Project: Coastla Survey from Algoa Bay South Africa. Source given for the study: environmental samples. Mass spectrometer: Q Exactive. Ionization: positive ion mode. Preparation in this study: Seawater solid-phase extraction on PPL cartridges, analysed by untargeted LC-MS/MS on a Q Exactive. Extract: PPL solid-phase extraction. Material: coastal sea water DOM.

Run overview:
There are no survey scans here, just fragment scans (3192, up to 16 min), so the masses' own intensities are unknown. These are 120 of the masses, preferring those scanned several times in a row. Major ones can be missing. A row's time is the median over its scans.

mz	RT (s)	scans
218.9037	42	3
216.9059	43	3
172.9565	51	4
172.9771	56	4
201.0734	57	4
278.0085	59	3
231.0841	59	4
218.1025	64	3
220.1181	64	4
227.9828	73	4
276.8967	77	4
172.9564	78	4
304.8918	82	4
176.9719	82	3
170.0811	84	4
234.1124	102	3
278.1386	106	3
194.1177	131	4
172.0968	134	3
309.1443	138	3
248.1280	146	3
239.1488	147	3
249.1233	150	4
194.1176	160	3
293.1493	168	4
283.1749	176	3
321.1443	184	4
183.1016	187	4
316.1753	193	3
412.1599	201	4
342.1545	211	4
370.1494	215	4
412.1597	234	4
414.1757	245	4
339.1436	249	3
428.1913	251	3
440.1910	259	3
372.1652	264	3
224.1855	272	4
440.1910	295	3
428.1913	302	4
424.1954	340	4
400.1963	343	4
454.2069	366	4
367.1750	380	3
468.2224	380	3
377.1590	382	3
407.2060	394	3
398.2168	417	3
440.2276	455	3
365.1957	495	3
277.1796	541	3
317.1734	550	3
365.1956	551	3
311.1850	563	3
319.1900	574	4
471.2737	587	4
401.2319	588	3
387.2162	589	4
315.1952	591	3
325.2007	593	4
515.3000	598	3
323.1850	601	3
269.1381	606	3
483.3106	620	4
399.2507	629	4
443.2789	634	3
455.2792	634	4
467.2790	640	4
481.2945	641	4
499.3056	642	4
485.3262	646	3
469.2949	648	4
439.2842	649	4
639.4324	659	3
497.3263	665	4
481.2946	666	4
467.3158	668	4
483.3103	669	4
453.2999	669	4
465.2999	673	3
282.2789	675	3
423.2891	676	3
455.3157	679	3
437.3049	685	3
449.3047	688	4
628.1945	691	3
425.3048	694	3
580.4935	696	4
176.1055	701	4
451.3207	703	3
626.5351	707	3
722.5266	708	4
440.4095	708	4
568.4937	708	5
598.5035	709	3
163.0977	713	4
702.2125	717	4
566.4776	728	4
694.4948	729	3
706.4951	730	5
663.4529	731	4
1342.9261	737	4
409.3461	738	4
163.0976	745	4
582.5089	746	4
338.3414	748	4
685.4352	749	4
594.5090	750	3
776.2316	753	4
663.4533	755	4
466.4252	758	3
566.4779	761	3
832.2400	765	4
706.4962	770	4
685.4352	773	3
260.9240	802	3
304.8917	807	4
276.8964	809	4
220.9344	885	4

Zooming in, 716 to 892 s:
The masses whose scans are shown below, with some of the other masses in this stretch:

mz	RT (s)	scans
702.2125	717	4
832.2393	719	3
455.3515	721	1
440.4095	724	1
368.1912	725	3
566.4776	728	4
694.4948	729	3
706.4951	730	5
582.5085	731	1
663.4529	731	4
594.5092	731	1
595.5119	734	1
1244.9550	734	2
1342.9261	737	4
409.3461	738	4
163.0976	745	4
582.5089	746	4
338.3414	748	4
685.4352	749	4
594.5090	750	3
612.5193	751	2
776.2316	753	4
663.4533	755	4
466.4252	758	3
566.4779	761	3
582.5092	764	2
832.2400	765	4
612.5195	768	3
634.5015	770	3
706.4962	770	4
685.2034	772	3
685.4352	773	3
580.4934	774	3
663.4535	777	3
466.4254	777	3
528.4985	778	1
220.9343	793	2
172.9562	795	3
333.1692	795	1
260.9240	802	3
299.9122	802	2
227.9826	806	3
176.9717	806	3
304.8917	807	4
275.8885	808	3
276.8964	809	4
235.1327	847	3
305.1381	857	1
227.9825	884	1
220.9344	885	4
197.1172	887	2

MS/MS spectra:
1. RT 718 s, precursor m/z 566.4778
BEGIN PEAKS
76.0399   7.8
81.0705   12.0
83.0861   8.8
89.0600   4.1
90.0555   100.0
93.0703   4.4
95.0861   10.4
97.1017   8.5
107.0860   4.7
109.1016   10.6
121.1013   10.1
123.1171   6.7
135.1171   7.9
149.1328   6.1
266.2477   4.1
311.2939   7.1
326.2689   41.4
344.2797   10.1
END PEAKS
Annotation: Ion C34H64NO5+, likely [M+H]+ of C34H63NO5; structure open. Class: Carboxylic acids and derivatives.
Possible structures for C34H63NO5 [M+H]+ (probability): COC(=O)CNC(=O)CC(CCCCCCCCCCC(C)C)OC(=O)CCC=CCCCCCCCC(C)C (in silico) (14%); none of these (86%)
Assigned peaks: 344.2797 = C19H38NO4+; 326.2689 = C19H36NO3+; 311.2939 = C20H39O2+; 266.2477 = C17H32NO+; 149.1328 = C11H17+; 135.1171 = C10H15+; 123.1171 = C9H15+; 109.1016 = C8H13+; 107.0860 = C8H11+; 97.1017 = C7H13+; 95.0861 = C7H11+; 93.0703 = C7H9+; 90.0555 = C3H8NO2+; 83.0861 = C6H11+; 81.0705 = C6H9+; 76.0399 = C2H6NO2+

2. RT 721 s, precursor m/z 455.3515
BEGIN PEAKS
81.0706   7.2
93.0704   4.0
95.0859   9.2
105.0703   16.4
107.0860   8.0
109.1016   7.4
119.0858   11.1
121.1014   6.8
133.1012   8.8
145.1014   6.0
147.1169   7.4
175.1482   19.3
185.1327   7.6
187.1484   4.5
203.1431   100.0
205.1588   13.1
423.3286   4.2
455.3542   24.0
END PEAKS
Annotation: The ion is C30H47O3+.
Assigned peaks: 455.3542 = C30H47O3+ (precursor); 205.1588 = C14H21O+; 203.1431 = C14H19O+; 187.1484 = C14H19+; 185.1327 = C14H17+; 175.1482 = C13H19+; 147.1169 = C11H15+; 119.0858 = C9H11+; 109.1016 = C8H13+; 107.0860 = C8H11+; 105.0703 = C8H9+; 95.0859 = C7H11+; 93.0704 = C7H9+; 81.0706 = C6H9+

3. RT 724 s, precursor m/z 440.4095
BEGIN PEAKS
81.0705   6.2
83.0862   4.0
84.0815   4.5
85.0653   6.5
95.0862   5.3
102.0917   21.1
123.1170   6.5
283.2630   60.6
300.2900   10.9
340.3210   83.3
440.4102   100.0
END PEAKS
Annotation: Ion C27H54NO3+, likely [M+H]+ of C27H53NO3; structure open. Class: Fatty Acyls.
Possible structures for C27H53NO3 [M+H]+ (probability): CCCCCCCCCCCCCCCC(=O)OCCN1C(C)(C)CC(O)CC1(C)C (in silico) (20%); none of these (80%)
Assigned peaks: 440.4102 = C27H54NO3+ (precursor); 340.3210 = C21H42NO2+; 300.2900 = C18H38NO2+; 283.2630 = C18H35O2+; 123.1170 = C9H15+; 102.0917 = C5H12NO+; 95.0862 = C7H11+; 85.0653 = C5H9O+; 84.0815 = C5H10N+; 83.0862 = C6H11+; 81.0705 = C6H9+

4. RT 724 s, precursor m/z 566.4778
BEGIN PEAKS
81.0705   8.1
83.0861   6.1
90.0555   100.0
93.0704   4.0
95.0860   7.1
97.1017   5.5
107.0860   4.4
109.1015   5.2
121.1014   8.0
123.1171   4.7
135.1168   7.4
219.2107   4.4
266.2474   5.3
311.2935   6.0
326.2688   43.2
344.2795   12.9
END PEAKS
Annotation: Ion C34H64NO5+, likely [M+H]+ of C34H63NO5; structure open. Class: Carboxylic acids and derivatives.
Possible structures for C34H63NO5 [M+H]+ (probability): COC(=O)CNC(=O)CC(CCCCCCCCCCC(C)C)OC(=O)CCC=CCCCCCCCC(C)C (in silico) (14%); none of these (86%)
Assigned peaks: 344.2795 = C19H38NO4+; 326.2688 = C19H36NO3+; 311.2935 = C20H39O2+; 266.2474 = C17H32NO+; 219.2107 = C16H27+; 135.1168 = C10H15+; 123.1171 = C9H15+; 109.1015 = C8H13+; 107.0860 = C8H11+; 97.1017 = C7H13+; 95.0860 = C7H11+; 93.0704 = C7H9+; 90.0555 = C3H8NO2+; 83.0861 = C6H11+; 81.0705 = C6H9+

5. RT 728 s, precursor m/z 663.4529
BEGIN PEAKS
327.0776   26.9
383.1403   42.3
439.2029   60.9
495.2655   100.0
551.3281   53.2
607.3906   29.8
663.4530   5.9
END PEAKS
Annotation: [M+H]+, C42H63O4P, CC(C)(C)c1ccc(OP(=O)(Oc2ccc(C(C)(C)C)cc2C(C)(C)C)Oc2ccc(C(C)(C)C)cc2C(C)(C)C)c(C(C)(C)C)c1, Tris(2,4-di-tert-butylphenyl)phosphate [level 2].
Assigned peaks: 663.4530 = C42H64O4P+ (precursor); 607.3906 = C38H56O4P+ loss of C4H8; 551.3281 = C34H48O4P+; 495.2655 = C30H40O4P+; 439.2029 = C26H32O4P+; 383.1403 = C22H24O4P+

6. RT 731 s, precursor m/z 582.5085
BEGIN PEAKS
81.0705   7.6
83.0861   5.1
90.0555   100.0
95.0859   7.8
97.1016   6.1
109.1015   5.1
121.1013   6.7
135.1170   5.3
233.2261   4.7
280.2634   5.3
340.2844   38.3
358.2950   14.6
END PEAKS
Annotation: Ion C35H68NO5+, likely [M+H]+ of C35H67NO5; structure open. Class: Carboxylic acids and derivatives.
Possible structures for C35H67NO5 [M+H]+ (probability): COC(=O)CNC(=O)CC(CCCCCCCCCCCC(C)C)OC(=O)CCCCCCCCCCCC(C)C (in silico) (20%); none of these (80%)
Assigned peaks: 358.2950 = C20H40NO4+; 340.2844 = C20H38NO3+; 280.2634 = C18H34NO+; 233.2261 = C17H29+; 135.1170 = C10H15+; 109.1015 = C8H13+; 97.1016 = C7H13+; 95.0859 = C7H11+; 90.0555 = C3H8NO2+; 83.0861 = C6H11+; 81.0705 = C6H9+

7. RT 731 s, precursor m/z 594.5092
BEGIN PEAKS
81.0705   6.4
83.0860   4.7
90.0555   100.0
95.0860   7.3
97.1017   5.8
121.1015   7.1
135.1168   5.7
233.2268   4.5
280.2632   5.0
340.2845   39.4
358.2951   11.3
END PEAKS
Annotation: Ion C36H68NO5+, likely [M+H]+ of C36H67NO5; structure open. Class: Carboxylic acids and derivatives.
Possible structures for C36H67NO5 [M+H]+ (probability): COC(=O)CNC(=O)CC(CCCCCCCCCCCC(C)C)OC(=O)CCC=CCCCCCCCCC(C)C (in silico) (19%); none of these (81%)
Assigned peaks: 358.2951 = C20H40NO4+; 340.2845 = C20H38NO3+; 280.2632 = C18H34NO+; 233.2268 = C17H29+; 135.1168 = C10H15+; 97.1017 = C7H13+; 95.0860 = C7H11+; 90.0555 = C3H8NO2+; 83.0860 = C6H11+; 81.0705 = C6H9+

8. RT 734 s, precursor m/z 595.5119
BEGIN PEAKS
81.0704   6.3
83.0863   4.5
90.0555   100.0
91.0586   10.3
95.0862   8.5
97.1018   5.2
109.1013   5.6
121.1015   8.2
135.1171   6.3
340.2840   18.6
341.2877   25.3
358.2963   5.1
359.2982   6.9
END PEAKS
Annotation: Ion C36H68NO5+, likely [M+H]+ of C36H67NO5; structure open. Class: Carboxylic acids and derivatives. The selected precursor is its M+1 isotope peak.

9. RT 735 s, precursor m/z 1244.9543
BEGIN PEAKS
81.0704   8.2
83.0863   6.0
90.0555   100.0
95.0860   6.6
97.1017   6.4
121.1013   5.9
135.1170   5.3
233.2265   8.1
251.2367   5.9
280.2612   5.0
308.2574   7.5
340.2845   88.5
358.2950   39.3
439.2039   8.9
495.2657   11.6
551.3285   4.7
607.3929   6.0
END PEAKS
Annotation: Fragments with one fitting formula: 135.1170 C10H15+.

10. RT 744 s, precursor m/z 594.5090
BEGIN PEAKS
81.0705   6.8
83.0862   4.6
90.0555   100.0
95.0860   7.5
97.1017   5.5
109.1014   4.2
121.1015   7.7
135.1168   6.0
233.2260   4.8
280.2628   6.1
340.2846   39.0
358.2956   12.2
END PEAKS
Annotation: Ion C36H68NO5+, likely [M+H]+ of C36H67NO5; structure open. Class: Carboxylic acids and derivatives.
Possible structures for C36H67NO5 [M+H]+ (probability): COC(=O)CNC(=O)CC(CCCCCCCCCCCC(C)C)OC(=O)CCC=CCCCCCCCCC(C)C (in silico) (19%); none of these (81%)
Assigned peaks: 358.2956 = C20H40NO4+; 340.2846 = C20H38NO3+; 280.2628 = C18H34NO+; 233.2260 = C17H29+; 135.1168 = C10H15+; 109.1014 = C8H13+; 97.1017 = C7H13+; 95.0860 = C7H11+; 90.0555 = C3H8NO2+; 83.0862 = C6H11+; 81.0705 = C6H9+

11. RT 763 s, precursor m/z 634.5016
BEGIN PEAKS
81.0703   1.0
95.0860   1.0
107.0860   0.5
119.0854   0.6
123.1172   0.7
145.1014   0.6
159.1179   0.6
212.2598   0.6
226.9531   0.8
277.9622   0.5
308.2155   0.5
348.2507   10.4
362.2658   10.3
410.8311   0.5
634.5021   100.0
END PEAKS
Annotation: Best ion formula, uncertain: C36H69NNaO6+. Another ion of the same compound would help confirm this.
Assigned peaks: 634.5021 = C36H69NNaO6+ (precursor); 362.2658 = C20H37NNaO3+; 348.2507 = C19H35NNaO3+; 123.1172 = C9H15+; 119.0854 = C9H11+; 107.0860 = C8H11+; 95.0860 = C7H11+; 81.0703 = C6H9+

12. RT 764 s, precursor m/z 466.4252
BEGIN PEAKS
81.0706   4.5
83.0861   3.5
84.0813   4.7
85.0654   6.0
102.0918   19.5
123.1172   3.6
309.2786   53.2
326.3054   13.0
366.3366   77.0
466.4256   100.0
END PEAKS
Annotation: Ion C29H56NO3+, likely [M+H]+ of C29H55NO3; structure open. Class: Fatty Acyls.
Possible structures for C29H55NO3 [M+H]+ (probability): CCCCCCCCC=CCCCCCCCC(=O)OCCN1C(C)(C)CC(O)CC1(C)C (in silico) (17%); none of these (83%)
Assigned peaks: 466.4256 = C29H56NO3+ (precursor); 366.3366 = C23H44NO2+; 326.3054 = C20H40NO2+; 309.2786 = C20H37O2+; 123.1172 = C9H15+; 102.0918 = C5H12NO+; 85.0654 = C5H9O+; 84.0813 = C5H10N+; 83.0861 = C6H11+; 81.0706 = C6H9+

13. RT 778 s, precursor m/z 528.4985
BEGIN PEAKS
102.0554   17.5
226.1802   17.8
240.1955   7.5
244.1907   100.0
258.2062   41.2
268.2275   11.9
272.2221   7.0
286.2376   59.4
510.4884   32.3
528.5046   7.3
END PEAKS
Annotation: Ion C32H66NO4+, likely [M+H]+ of C32H65NO4; structure open.
Assigned peaks: 528.5046 = C32H66NO4+ (precursor); 510.4884 = C32H64NO3+ loss of H2O; 286.2376 = C16H32NO3+; 272.2221 = C15H30NO3+; 268.2275 = C16H30NO2+; 258.2062 = C14H28NO3+; 244.1907 = C13H26NO3+; 240.1955 = C14H26NO2+; 226.1802 = C13H24NO2+; 102.0554 = C4H8NO2+

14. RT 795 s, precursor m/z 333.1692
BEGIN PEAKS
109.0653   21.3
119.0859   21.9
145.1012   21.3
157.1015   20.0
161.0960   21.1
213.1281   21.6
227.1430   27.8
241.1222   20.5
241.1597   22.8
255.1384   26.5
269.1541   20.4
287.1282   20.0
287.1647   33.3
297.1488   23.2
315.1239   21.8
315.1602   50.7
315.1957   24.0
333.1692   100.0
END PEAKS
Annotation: The ion is C19H25O5+.
Assigned peaks: 333.1692 = C19H25O5+ (precursor); 297.1488 = C19H21O3+ loss of 2 H2O; 287.1647 = C18H23O3+ loss of CH2O2; 287.1282 = C17H19O4+ loss of C2H6O; 269.1541 = C18H21O2+ loss of CH2O2 + H2O; 255.1384 = C17H19O2+ loss of C2H6O3; 241.1222 = C16H17O2+ loss of C3H8O3; 227.1430 = C16H19O+; 213.1281 = C15H17O+; 119.0859 = C9H11+; 109.0653 = C7H9O+

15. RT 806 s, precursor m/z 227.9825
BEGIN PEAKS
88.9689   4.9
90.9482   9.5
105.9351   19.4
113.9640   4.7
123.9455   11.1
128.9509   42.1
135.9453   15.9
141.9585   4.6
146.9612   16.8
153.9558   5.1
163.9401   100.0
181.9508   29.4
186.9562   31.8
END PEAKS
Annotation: Reads as inorganic or metal-containing ion.

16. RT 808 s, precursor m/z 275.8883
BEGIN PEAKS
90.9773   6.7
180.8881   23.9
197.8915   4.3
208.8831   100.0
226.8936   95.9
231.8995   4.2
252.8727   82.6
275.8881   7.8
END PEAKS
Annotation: Reads as inorganic or metal-containing ion.

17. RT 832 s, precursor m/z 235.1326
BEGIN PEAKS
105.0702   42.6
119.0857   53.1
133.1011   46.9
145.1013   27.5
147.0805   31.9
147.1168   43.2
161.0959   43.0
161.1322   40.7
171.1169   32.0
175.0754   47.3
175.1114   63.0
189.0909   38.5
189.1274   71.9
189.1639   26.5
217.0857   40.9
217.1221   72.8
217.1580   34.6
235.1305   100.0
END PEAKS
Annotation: Level 3: related to the [M+H]+ ion of Damsin, C=C1C(=O)OC2C1CCC(C)C1CCC(=O)C12C, with -CH2 (-14.0157 Da). 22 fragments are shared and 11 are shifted. Likely C14H18O3, observed as [M+H]+. The formula is firmer than the structure.
Assigned peaks: 235.1305 = C14H19O3+ (precursor); 217.1221 = C14H17O2+ loss of H2O; 189.1274 = C13H17O+ loss of CH2O2; 189.0909 = C12H13O2+ loss of C2H6O; 175.0754 = C11H11O2+ loss of C3H8O; 171.1169 = C13H15+ loss of CH2O2 + H2O; 161.1322 = C12H17+ loss of C2H2O3; 147.1168 = C11H15+ loss of C3H4O3; 147.0805 = C10H11O+ loss of C4H8O2; 119.0857 = C9H11+; 105.0702 = C8H9+

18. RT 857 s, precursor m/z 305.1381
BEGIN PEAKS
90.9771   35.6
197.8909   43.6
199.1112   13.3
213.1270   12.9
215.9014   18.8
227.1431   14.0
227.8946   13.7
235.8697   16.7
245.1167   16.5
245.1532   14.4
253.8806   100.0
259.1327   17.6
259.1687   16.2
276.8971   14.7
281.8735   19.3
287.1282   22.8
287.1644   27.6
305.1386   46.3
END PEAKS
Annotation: Best ion formula, uncertain: C17H21O5+. Much of the strong signal is not assigned to this ion.

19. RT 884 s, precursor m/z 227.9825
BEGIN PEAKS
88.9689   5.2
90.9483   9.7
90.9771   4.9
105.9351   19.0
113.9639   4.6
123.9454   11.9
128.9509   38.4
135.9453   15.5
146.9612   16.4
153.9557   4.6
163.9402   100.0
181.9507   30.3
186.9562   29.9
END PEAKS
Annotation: Reads as inorganic or metal-containing ion.

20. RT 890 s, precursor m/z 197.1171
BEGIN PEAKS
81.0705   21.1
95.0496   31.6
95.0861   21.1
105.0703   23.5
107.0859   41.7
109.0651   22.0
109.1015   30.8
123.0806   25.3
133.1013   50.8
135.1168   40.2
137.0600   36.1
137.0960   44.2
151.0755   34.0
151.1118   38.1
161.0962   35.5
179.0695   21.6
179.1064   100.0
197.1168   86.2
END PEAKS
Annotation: [M+H]+ of C11H16O3; probably Loliolide, CC1(C)CC(O)CC2(C)OC(=O)C=C12 or a near isomer. Class: Benzofurans.
Possible structures for C11H16O3 [M+H]+ (probability): Loliolide, CC1(C)CC(O)CC2(C)OC(=O)C=C12 (41%); none of these (59%)
Assigned peaks: 197.1168 = C11H17O3+ (precursor); 179.1064 = C11H15O2+ loss of H2O; 151.1118 = C10H15O+ loss of CH2O2; 151.0755 = C9H11O2+ loss of C2H6O; 137.0960 = C9H13O+ loss of C2H4O2; 137.0600 = C8H9O2+ loss of C3H8O; 135.1168 = C10H15+ loss of CH2O3; 109.1015 = C8H13+ loss of C3H4O3; 109.0651 = C7H9O+ loss of C4H8O2; 107.0859 = C8H11+ loss of C3H6O3; 105.0703 = C8H9+ loss of C3H8O3; 95.0861 = C7H11+; 95.0496 = C6H7O+; 81.0705 = C6H9+

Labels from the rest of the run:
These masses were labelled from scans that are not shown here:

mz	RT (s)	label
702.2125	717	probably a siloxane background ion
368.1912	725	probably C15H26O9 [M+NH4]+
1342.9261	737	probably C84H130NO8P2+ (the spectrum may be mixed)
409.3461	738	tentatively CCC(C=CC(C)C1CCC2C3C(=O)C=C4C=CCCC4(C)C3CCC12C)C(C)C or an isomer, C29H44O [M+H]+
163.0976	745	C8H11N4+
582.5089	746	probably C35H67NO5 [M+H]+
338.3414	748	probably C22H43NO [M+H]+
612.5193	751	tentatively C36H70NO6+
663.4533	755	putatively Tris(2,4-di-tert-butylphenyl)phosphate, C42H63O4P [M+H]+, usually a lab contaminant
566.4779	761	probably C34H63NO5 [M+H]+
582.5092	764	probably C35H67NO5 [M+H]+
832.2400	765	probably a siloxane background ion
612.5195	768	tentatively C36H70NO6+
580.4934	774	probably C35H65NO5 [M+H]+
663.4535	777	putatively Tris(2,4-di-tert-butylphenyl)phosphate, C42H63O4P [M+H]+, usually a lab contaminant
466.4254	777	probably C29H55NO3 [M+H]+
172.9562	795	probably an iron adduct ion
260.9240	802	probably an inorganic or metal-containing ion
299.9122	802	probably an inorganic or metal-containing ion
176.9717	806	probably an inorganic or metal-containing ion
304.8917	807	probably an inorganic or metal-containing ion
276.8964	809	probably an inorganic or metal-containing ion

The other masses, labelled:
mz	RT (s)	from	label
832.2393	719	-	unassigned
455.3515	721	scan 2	C30H47O3+
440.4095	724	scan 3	probably C27H53NO3 [M+H]+
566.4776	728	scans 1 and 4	probably C34H63NO5 [M+H]+
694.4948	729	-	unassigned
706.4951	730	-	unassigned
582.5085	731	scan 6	probably C35H67NO5 [M+H]+
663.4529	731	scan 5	putatively Tris(2,4-di-tert-butylphenyl)phosphate, C42H63O4P [M+H]+, usually a lab contaminant
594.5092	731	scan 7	probably C36H67NO5 [M+H]+
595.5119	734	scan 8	perhaps an isotope peak of C36H68NO5+
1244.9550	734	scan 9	unassigned
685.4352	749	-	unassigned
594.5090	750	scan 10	probably C36H67NO5 [M+H]+
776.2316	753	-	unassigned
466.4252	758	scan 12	probably C29H55NO3 [M+H]+
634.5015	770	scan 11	tentatively C36H69NNaO6+
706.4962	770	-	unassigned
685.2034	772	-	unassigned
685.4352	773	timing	probably [M+Na]+ of the molecule that gives 663.4535 (putatively Tris(2,4-di-tert-butylphenyl)phosphate), usually a lab contaminant
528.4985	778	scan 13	probably C32H65NO4 [M+H]+
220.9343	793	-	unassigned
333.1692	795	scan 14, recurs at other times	C19H25O5+ (perhaps background, or a peak's tail)
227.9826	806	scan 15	probably an inorganic or metal-containing ion
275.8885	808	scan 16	probably an inorganic or metal-containing ion
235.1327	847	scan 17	probably C14H18O3 [M+H]+
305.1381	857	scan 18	tentatively C17H21O5+ (the spectrum may be mixed)
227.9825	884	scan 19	probably an inorganic or metal-containing ion
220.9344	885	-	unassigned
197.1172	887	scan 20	likely Loliolide or an isomer, C11H16O3 [M+H]+

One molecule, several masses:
- At 777 s, 2 masses probably come from one molecule, putatively Tris(2,4-di-tert-butylphenyl)phosphate (C42H63O4P), usually a lab contaminant: 663.4535 [M+H]+ and 685.4352 [M+Na]+.